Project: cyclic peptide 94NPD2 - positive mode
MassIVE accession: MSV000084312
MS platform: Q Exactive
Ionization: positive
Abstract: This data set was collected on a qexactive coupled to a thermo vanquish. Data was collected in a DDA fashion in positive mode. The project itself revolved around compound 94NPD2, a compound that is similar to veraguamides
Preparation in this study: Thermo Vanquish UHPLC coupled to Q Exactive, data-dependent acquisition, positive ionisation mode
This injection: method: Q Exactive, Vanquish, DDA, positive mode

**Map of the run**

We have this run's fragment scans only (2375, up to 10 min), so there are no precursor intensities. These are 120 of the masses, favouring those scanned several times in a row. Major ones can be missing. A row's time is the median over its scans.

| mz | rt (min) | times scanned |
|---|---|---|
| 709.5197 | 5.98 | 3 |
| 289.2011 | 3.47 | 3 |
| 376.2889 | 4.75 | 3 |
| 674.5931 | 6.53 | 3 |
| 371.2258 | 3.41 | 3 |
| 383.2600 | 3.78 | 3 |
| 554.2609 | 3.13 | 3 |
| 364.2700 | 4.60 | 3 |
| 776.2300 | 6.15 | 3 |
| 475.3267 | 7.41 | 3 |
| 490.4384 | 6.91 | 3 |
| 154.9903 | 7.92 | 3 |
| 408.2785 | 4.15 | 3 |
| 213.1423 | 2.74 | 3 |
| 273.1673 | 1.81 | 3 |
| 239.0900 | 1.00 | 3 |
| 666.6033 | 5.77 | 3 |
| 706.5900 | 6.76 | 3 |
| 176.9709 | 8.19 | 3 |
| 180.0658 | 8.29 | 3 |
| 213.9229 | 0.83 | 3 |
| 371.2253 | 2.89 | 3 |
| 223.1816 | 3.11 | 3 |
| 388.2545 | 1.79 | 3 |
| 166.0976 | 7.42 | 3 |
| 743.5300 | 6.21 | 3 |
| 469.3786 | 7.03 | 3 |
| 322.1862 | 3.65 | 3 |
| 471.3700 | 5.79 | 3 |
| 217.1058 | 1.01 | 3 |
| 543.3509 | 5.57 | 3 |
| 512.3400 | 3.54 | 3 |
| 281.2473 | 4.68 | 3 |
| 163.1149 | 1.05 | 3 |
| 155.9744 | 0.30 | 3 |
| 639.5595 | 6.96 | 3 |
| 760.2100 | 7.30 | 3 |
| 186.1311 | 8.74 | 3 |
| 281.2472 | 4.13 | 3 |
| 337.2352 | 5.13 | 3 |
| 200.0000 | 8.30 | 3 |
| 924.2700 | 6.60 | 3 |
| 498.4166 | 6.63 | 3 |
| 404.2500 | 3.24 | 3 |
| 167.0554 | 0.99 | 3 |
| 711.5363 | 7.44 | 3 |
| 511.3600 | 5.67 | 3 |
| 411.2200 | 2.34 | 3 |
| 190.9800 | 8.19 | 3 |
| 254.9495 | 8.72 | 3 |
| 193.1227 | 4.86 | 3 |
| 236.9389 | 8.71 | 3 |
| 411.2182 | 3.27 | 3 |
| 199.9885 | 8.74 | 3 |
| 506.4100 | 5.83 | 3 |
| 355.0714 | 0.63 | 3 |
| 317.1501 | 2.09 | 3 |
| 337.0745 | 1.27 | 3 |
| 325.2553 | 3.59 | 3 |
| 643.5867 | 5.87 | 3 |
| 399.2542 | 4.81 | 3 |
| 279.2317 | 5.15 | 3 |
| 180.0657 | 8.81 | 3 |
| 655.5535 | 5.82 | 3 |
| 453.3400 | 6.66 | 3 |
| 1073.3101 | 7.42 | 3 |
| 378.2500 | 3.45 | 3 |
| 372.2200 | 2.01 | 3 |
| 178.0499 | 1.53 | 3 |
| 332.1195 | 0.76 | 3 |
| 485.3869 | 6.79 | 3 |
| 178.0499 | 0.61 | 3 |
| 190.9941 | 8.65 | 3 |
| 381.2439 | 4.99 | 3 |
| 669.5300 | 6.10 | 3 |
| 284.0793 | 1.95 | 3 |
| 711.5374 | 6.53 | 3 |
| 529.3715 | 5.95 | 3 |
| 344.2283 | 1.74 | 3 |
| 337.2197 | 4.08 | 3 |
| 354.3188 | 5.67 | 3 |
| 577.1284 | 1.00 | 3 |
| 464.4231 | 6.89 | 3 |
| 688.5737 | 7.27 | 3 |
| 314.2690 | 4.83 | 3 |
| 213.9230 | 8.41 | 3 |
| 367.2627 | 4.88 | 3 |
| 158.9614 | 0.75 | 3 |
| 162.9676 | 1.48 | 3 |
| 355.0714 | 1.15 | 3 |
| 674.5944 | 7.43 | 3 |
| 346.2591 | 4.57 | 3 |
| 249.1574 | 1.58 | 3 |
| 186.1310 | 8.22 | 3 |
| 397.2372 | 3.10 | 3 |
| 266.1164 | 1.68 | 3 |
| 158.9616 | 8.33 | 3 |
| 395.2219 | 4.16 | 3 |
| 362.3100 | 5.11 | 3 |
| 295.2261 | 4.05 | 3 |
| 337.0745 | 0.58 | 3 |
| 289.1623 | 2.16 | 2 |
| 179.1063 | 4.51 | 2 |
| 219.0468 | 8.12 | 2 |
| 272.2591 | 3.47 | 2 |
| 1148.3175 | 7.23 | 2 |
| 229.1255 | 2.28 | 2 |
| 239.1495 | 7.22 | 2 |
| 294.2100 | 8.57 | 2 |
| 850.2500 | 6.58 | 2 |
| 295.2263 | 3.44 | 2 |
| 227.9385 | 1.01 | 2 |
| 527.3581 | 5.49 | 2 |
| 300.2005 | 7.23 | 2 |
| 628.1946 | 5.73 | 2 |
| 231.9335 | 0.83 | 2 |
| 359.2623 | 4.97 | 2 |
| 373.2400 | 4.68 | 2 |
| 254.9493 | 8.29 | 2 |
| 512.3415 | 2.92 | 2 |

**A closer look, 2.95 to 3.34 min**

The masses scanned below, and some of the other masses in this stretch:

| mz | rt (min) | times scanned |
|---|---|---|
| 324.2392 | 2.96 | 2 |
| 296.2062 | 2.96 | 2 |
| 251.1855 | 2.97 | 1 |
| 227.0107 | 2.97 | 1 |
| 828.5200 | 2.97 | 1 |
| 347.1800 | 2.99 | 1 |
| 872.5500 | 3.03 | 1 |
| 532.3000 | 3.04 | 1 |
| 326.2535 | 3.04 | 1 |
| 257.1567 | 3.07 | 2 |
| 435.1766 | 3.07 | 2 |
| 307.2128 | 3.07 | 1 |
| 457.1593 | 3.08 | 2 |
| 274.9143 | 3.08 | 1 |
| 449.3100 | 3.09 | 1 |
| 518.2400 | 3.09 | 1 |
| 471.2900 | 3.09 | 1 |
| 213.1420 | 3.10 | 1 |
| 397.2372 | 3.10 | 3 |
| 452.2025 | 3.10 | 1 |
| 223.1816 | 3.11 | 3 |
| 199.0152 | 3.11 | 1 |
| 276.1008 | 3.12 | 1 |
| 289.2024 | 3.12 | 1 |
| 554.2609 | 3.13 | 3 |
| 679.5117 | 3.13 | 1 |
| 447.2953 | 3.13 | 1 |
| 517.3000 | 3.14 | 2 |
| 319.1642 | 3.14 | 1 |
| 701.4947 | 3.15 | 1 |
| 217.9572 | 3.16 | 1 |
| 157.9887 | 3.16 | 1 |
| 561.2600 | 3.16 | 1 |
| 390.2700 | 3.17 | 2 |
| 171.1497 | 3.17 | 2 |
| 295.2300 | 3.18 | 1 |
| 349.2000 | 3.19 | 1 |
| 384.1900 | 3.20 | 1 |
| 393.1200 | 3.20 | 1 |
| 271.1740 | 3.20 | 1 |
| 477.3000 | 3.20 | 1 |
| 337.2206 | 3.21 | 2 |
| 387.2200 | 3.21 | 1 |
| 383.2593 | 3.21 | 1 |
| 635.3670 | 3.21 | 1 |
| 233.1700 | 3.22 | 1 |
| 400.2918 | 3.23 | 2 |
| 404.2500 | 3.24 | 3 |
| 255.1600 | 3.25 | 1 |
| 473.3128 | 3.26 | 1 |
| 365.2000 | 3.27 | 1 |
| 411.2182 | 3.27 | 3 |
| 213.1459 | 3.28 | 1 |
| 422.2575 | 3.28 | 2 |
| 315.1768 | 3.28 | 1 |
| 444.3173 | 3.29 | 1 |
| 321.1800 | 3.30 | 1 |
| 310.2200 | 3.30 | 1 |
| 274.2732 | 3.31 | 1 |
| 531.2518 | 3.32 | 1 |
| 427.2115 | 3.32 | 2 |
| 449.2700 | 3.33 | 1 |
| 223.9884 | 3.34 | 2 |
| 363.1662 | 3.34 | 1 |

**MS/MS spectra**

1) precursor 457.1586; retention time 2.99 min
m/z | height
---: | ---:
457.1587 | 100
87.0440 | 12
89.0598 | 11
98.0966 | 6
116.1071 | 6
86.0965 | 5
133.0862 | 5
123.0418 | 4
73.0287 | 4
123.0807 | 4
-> Fragments with one fitting formula: 98.0966 C6H12N+, 89.0598 C4H9O2+, 87.0440 C4H7O2+, 86.0965 C5H12N+, 73.0287 C3H5O2+. Commonly read as 89.0598 (polyethylene glycol unit), 86.0965 (leucine or isoleucine immonium), though other structures fit.

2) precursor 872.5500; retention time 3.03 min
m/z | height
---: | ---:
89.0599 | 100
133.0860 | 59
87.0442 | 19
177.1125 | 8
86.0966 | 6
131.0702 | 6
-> Likely OCCOCCOCCOCCOCCOCCOCCOCCOCCOCCOCCOCCOCCOCCOCCOCCOCCOCCOCCO (C38H78O20, [M+NH4]+). Estimated probability 0.72. Class: Organooxygen compounds.
Annotated peaks:
- 87.0442 C4H7O2+
- 89.0599 C4H9O2+ (piece *CCOCCO)
- 131.0702 C6H11O3+
- 133.0860 C6H13O3+ (piece *CCOCCOCCO)
- 177.1125 C8H17O4+ (piece *CCOCCOCCOCCO)
Candidates for C38H78O20 [M+NH4]+, with the chance of each:
- 0.72 OCCOCCOCCOCCOCCOCCOCCOCCOCCOCCOCCOCCOCCOCCOCCOCCOCCOCCOCCO
- 0.28 not listed

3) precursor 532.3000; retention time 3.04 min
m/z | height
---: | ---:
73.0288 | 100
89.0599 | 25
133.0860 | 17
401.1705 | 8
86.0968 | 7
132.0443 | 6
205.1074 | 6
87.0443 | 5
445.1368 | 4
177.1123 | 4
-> Fragments with one fitting formula: 89.0599 C4H9O2+, 87.0443 C4H7O2+, 86.0968 C5H12N+, 73.0288 C3H5O2+. Commonly read as 89.0599 (polyethylene glycol unit), though other structures fit.

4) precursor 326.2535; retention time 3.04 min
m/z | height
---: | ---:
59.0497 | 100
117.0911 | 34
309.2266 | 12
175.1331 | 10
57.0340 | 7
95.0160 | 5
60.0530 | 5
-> [M+NH4]+ of C15H32O6; best candidate, uncertain: PPG (5), CC(O)COC(C)COC(C)COC(C)COC(C)CO. Estimated probability 0.70. Class: Organooxygen compounds.
Annotated peaks:
- 57.0340 C3H5O+
- 59.0497 C3H7O+
- 117.0911 C6H13O2+
- 175.1331 C9H19O3+
- 309.2266 C15H33O6+ loss of NH3
Candidates for C15H32O6 [M+NH4]+, with the chance of each:
- 0.70 PPG (5), CC(O)COC(C)COC(C)COC(C)COC(C)CO
- 0.09 OCCCOCCCOCCCOCCCOCCCO
- 0.03 CC(O)COCC(C)OC(C)COCC(C)OC(C)CO
- 0.18 not listed

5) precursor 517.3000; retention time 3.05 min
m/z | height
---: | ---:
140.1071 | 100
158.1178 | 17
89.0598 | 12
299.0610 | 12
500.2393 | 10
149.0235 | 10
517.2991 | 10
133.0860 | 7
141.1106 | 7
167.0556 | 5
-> Tentative composition C25H42N4NaO6+. This ion alone may not settle the call. Estimated probability 0.82.
Annotated peaks:
- 140.1071 C8H14NO+
- 149.0235 C8H5O3+
- 158.1178 C8H16NO2+
- 517.2991 C25H42N4NaO6+ (precursor)

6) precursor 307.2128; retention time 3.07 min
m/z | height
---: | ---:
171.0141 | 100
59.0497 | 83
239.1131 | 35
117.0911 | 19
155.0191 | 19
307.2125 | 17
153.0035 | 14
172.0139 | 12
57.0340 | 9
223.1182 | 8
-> Tentative composition C15H31O6+. This ion alone may not settle the call. Much of the strong signal is not assigned to this ion.

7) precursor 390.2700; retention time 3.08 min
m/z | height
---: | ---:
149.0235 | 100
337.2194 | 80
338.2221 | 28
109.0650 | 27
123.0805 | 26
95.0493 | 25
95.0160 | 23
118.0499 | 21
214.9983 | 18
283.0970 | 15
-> Fragments with one fitting formula: 118.0499 C4H8NO3+. Candidate ion formulas, none certain: C20H40NO4S+ 0.12.

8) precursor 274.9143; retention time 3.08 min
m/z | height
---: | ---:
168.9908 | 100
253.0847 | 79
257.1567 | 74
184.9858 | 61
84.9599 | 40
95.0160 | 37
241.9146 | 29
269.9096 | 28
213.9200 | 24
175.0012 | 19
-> Unknown.

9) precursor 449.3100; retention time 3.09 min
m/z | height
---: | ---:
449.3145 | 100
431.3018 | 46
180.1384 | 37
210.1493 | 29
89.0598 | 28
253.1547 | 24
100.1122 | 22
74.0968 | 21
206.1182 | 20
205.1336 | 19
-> Ion formula C24H41N4O4+; adduct and structure open. Estimated probability 0.99.
Annotated peaks:
- 74.0968 C4H12N+
- 100.1122 C6H14N+
- 180.1384 C11H18NO+
- 205.1336 C12H17N2O+
- 206.1182 C12H16NO2+
- 210.1493 C12H20NO2+
- 253.1547 C13H21N2O3+ loss of C11H20N2O
- 431.3018 C24H39N4O3+ loss of H2O
- 449.3145 C24H41N4O4+ (precursor)

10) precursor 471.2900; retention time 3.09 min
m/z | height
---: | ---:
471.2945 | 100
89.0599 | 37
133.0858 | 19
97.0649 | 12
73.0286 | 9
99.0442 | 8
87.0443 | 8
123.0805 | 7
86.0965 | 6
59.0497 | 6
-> Fragments with one fitting formula: 89.0599 C4H9O2+, 87.0443 C4H7O2+, 86.0965 C5H12N+, 73.0286 C3H5O2+, 59.0497 C3H7O+. Commonly read as 89.0599 (polyethylene glycol unit), 86.0965 (leucine or isoleucine immonium), though other structures fit. Candidate ion formulas, none certain: C24H43N2O5S+ 0.14.

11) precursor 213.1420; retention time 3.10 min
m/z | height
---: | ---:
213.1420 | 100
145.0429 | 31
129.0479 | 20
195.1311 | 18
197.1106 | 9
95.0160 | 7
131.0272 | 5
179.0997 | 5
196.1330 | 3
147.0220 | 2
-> Neutral losses: H2O to 195.1311.

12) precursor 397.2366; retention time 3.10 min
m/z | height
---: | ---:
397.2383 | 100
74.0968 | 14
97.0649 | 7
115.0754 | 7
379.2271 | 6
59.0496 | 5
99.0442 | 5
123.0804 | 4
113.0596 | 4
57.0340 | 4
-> Neutral losses: H2O to 379.2271. Fragments with one fitting formula: 74.0968 C4H12N+, 59.0496 C3H7O+, 57.0340 C3H5O+.

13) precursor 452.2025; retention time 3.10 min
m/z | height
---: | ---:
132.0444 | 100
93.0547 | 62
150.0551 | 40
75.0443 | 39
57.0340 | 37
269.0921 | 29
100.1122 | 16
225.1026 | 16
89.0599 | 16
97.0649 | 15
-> Fragments with one fitting formula: 100.1122 C6H14N+, 93.0547 C3H9O3+, 89.0599 C4H9O2+, 75.0443 C3H7O2+, 57.0340 C3H5O+. Commonly read as 89.0599 (polyethylene glycol unit), though other structures fit. Candidate ion formulas, none certain: C21H30N3O8+ 0.10.

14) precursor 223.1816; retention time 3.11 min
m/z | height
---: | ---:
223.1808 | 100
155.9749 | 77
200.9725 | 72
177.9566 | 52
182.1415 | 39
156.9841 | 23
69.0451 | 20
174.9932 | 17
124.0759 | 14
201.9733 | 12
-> Fragments with one fitting formula: 69.0451 C3H5N2+.

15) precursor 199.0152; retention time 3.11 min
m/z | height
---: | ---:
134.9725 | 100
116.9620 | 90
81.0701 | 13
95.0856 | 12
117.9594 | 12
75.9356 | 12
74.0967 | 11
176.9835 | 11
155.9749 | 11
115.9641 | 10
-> Likely inorganic or metal-containing ion. Estimated probability 0.80.

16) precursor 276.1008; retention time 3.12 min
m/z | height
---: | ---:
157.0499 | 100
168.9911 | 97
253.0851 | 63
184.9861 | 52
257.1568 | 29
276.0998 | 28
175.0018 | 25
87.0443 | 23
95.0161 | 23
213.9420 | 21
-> Fragments with one fitting formula: 87.0443 C4H7O2+.

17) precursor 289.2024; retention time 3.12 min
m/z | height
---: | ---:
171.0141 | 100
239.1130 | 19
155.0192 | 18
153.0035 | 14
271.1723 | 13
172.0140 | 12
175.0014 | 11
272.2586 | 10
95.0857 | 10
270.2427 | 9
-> Fragments with one fitting formula: 95.0857 C7H11+.

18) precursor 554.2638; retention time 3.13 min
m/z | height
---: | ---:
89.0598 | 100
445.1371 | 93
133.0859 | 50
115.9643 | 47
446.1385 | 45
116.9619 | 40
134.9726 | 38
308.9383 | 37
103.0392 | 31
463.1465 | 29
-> Fragments with one fitting formula: 103.0392 C4H7O3+, 89.0598 C4H9O2+. Commonly read as 89.0598 (polyethylene glycol unit), though other structures fit.

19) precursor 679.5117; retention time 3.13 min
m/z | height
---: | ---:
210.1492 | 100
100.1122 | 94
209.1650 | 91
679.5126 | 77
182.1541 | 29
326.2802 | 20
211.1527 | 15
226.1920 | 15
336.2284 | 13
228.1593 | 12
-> [M+H]+ of C36H66N6O6; a weak lead is O=C1CCCCC(=O)NCCCCCCNC(=O)CCCCC(=O)NCCCCCCNC(=O)CCCCC(=O)NCCCCCCN1 or something close to it. Estimated probability 0.51. Class: Lactams.
Annotated peaks:
- 100.1122 C6H14N+
- 182.1541 C11H20NO+
- 209.1650 C12H21N2O+
- 210.1492 C12H20NO2+
- 226.1920 C12H24N3O+
- 228.1593 C12H22NO3+
- 326.2802 C18H36N3O2+
- 336.2284 C18H30N3O3+
- 679.5126 C36H67N6O6+ (precursor)
Candidates for C36H66N6O6 [M+H]+, with the chance of each:
- 0.35 O=C1CCCCC(=O)NCCCCCCNC(=O)CCCCC(=O)NCCCCCCNC(=O)CCCCC(=O)NCCCCCCN1
- 0.65 not listed

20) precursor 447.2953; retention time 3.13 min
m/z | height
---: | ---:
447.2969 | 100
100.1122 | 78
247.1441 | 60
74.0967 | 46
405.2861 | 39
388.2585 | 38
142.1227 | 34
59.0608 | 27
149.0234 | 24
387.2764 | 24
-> Ion C24H39N4O4+, likely [M+H]+ of C24H38N4O4; structure open. Estimated probability 0.96. Class: Benzene and substituted derivatives.
Annotated peaks:
- 59.0608 C2H7N2+
- 74.0967 C4H12N+
- 100.1122 C6H14N+
- 142.1227 C8H16NO+
- 149.0234 C8H5O3+
- 247.1441 C14H19N2O2+
- 387.2764 C22H35N4O2+ loss of C2H4O2
- 388.2585 C22H34N3O3+ loss of C2H5NO
- 405.2861 C22H37N4O3+ loss of C2H2O
- 447.2969 C24H39N4O4+ (precursor)

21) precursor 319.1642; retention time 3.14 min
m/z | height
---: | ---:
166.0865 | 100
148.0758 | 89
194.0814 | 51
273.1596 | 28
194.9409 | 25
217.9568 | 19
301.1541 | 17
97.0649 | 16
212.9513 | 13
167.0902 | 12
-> Ion C17H23N2O4+, likely [M+H]+ of C17H22N2O4; structure open. Estimated probability 0.88.
Annotated peaks:
- 97.0649 C6H9O+
- 148.0758 C9H10NO+ loss of C8H13NO3
- 166.0865 C9H12NO2+ loss of C8H11NO2
- 194.0814 C10H12NO3+ loss of C7H11NO
- 273.1596 C16H21N2O2+ loss of CH2O2
- 301.1541 C17H21N2O3+ loss of H2O

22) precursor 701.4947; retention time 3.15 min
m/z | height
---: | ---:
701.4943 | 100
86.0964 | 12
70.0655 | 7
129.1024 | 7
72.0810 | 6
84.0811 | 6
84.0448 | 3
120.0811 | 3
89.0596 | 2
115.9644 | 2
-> Comes out with scan 19, and the two masses fit one molecule, C36H66N6O6, as [M+H]+ there and [M+Na]+ here. [M+Na]+ of C36H66N6O6; a weak lead is O=C1CCCCC(=O)NCCCCCCNC(=O)CCCCC(=O)NCCCCCCNC(=O)CCCCC(=O)NCCCCCCN1 or something close to it. Estimated probability 0.50. Class: Lactams. This ion alone may not settle the call.
Annotated peaks:
- 70.0655 C4H8N+
- 72.0810 C4H10N+
- 84.0448 C4H6NO+
- 84.0811 C5H10N+
- 86.0964 C5H12N+
- 120.0811 C8H10N+
- 129.1024 C6H13N2O+
- 701.4943 C36H66N6NaO6+ (precursor)

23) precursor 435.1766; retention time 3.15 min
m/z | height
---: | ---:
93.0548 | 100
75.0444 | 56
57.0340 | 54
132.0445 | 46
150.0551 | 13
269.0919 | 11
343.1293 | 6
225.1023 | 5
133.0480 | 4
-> Tentative composition C21H27N2O8+. Estimated probability 0.63.
Annotated peaks:
- 57.0340 C3H5O+
- 75.0444 C3H7O2+
- 93.0548 C3H9O3+
- 132.0445 C8H6NO+
- 150.0551 C8H8NO2+
- 225.1023 C14H13N2O+
- 269.0919 C15H13N2O3+ loss of C6H14O5
- 343.1293 C18H19N2O5+ loss of C3H8O3
Candidates for C21H26N2O8 [M+H]+, with the chance of each:
- 0.18 O=C(Nc1ccc(Cc2ccc(NC(=O)OCC(O)CO)cc2)cc1)OCC(O)CO (in silico)
- 0.82 not listed

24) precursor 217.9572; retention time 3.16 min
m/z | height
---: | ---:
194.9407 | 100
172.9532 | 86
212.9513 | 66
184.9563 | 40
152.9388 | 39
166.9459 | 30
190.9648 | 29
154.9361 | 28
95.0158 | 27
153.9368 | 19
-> Likely inorganic or metal-containing ion. Estimated probability 0.80.

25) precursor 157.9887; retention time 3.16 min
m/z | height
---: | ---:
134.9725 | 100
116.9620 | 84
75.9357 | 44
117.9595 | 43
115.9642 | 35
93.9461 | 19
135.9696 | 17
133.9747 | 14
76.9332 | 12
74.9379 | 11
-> Likely inorganic or metal-containing ion. Estimated probability 0.80.

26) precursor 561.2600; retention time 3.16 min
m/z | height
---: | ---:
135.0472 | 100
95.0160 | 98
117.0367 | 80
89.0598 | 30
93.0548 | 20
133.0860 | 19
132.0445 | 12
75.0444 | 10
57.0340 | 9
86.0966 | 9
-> Fragments with one fitting formula: 93.0548 C3H9O3+, 89.0598 C4H9O2+, 86.0966 C5H12N+, 75.0444 C3H7O2+, 57.0340 C3H5O+. Commonly read as 89.0598 (polyethylene glycol unit), though other structures fit.

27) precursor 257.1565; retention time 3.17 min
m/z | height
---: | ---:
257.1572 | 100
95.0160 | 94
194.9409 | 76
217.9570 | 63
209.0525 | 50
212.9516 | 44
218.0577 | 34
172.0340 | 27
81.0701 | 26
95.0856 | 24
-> Tentative composition C14H23O4+. The selected precursor is its M+2 isotope peak.

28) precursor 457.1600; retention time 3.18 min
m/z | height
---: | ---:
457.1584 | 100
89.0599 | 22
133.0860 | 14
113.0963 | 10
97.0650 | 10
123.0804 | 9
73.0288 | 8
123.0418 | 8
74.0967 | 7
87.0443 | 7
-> Fragments with one fitting formula: 89.0599 C4H9O2+, 87.0443 C4H7O2+, 74.0967 C4H12N+, 73.0288 C3H5O2+. Commonly read as 89.0599 (polyethylene glycol unit), though other structures fit.

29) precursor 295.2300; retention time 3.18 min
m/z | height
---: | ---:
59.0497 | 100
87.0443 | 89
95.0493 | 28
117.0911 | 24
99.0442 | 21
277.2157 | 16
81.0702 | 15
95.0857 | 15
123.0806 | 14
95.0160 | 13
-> Fragments with one fitting formula: 95.0857 C7H11+, 87.0443 C4H7O2+, 81.0702 C6H9+, 59.0497 C3H7O+.

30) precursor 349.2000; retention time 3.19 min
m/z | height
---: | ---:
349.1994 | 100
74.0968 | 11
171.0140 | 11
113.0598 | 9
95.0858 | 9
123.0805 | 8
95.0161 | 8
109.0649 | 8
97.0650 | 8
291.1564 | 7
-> Tentative composition C20H29O5+. The call may need more than this one scan. Estimated probability 0.68.
Annotated peaks:
- 95.0858 C7H11+
- 97.0650 C6H9O+
- 109.0649 C7H9O+
- 113.0598 C6H9O2+
- 123.0805 C8H11O+
- 349.1994 C20H29O5+ (precursor)

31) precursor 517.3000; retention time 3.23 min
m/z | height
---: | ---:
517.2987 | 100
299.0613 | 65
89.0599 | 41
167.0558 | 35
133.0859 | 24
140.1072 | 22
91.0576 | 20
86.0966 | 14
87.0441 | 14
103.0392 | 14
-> Fragments with one fitting formula: 103.0392 C4H7O3+, 89.0599 C4H9O2+, 87.0441 C4H7O2+, 86.0966 C5H12N+. Commonly read as 89.0599 (polyethylene glycol unit), 86.0966 (leucine or isoleucine immonium), though other structures fit.

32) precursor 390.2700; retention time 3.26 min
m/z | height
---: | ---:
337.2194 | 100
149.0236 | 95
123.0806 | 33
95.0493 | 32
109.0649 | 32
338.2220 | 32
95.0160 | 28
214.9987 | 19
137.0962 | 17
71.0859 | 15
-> Fragments with one fitting formula: 71.0859 C5H11+. Candidate ion formulas, none certain: C20H40NO4S+ 0.14.

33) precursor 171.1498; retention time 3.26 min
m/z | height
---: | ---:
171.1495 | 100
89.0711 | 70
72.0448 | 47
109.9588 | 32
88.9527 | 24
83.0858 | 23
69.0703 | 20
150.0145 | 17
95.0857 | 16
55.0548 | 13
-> Ion C9H19N2O+, likely [M+H]+ of C9H18N2O; structure open. Estimated probability 0.84.
Annotated peaks:
- 55.0548 C4H7+ loss of C5H12N2O
- 69.0703 C5H9+ loss of C4H10N2O
- 72.0448 C3H6NO+ loss of C6H13N
- 83.0858 C6H11+ loss of C3H8N2O
- 89.0711 C3H9N2O+ loss of C6H10
- 95.0857 C7H11+ loss of C2H8N2O
- 171.1495 C9H19N2O+ (precursor)

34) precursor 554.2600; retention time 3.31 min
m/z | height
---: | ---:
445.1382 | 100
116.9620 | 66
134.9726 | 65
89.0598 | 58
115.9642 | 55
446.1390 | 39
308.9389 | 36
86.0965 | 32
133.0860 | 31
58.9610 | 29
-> Fragments with one fitting formula: 89.0598 C4H9O2+, 86.0965 C5H12N+. Commonly read as 89.0598 (polyethylene glycol unit), 86.0965 (leucine or isoleucine immonium), though other structures fit.

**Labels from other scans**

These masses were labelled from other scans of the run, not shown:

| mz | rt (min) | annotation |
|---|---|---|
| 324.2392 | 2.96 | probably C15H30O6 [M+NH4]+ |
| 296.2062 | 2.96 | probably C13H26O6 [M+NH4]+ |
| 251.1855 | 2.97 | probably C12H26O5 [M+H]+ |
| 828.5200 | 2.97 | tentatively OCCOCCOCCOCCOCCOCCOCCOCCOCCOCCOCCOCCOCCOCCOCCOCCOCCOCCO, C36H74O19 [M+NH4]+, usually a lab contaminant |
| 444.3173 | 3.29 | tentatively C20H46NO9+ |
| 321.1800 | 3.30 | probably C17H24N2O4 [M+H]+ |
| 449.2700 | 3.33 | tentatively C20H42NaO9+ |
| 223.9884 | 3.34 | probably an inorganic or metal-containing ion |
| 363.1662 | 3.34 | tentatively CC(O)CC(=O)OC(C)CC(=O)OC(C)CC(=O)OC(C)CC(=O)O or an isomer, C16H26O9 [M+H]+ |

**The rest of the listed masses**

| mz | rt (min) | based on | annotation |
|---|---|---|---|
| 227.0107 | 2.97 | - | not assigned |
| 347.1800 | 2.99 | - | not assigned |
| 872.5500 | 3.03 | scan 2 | likely OCCOCCOCCOCCOCCOCCOCCOCCOCCOCCOCCOCCOCCOCCOCCOCCOCCOCCOCCO, C38H78O20 [M+NH4]+, usually a lab contaminant |
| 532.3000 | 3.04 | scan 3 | not assigned |
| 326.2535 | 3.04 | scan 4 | tentatively PPG (5), C15H32O6 [M+NH4]+, usually a lab contaminant |
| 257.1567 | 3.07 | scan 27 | perhaps an isotope peak of C14H23O4+ |
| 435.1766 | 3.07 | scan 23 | tentatively C21H27N2O8+ |
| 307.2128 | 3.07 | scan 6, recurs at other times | tentatively C15H31O6+ (the spectrum may be mixed) (perhaps background, or a peak's tail) |
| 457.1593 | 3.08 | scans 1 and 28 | not assigned |
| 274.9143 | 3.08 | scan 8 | not assigned |
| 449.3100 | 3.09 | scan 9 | C24H41N4O4+ |
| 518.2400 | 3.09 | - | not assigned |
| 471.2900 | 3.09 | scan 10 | not assigned |
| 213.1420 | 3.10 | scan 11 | not assigned |
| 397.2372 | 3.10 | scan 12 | not assigned |
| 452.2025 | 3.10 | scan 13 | not assigned |
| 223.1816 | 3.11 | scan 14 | not assigned |
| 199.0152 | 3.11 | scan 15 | probably an inorganic or metal-containing ion |
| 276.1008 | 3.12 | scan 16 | not assigned |
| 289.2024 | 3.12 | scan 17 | not assigned |
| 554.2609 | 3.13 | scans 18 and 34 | not assigned |
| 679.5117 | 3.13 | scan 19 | tentatively O=C1CCCCC(=O)NCCCCCCNC(=O)CCCCC(=O)NCCCCCCNC(=O)CCCCC(=O)NCCCCCCN1 or an isomer, C36H66N6O6 [M+H]+, usually a lab contaminant |
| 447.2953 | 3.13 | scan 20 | probably C24H38N4O4 [M+H]+ |
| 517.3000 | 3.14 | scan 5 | tentatively C25H42N4NaO6+ |
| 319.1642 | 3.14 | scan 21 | probably C17H22N2O4 [M+H]+ |
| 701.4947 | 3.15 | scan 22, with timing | probably [M+Na]+ of the molecule that gives 679.5117 (C36H66N6O6), usually a lab contaminant |
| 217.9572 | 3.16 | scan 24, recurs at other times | probably an inorganic or metal-containing ion (perhaps background, or a peak's tail) |
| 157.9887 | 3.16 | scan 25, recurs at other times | probably an inorganic or metal-containing ion (perhaps background, or a peak's tail) |
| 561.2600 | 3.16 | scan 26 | not assigned |
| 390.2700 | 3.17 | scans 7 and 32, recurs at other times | not assigned (perhaps background, or a peak's tail) |
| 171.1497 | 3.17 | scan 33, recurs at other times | probably C9H18N2O [M+H]+ (perhaps background, or a peak's tail) |
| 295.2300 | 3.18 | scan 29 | not assigned |
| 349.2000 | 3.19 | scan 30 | tentatively C20H29O5+ |
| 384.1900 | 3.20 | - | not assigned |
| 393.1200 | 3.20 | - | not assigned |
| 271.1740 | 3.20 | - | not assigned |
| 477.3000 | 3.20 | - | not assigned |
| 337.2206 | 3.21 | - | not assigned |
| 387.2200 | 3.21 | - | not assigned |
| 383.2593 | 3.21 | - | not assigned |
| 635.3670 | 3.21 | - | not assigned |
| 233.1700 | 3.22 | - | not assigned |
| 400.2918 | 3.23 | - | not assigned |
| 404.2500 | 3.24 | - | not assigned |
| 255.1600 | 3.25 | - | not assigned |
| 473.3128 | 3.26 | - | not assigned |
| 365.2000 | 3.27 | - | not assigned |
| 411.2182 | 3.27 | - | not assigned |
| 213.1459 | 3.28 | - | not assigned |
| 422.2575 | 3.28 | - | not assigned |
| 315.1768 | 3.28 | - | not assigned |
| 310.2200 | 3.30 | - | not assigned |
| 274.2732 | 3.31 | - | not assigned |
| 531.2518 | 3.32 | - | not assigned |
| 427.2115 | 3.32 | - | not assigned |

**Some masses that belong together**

- At 3.13 min, 2 masses probably come from one molecule, tentatively O=C1CCCCC(=O)NCCCCCCNC(=O)CCCCC(=O)NCCCCCCNC(=O)CCCCC(=O)NCCCCCCN1 or an isomer (C36H66N6O6), usually a lab contaminant: 679.5117 [M+H]+ and 701.4947 [M+Na]+.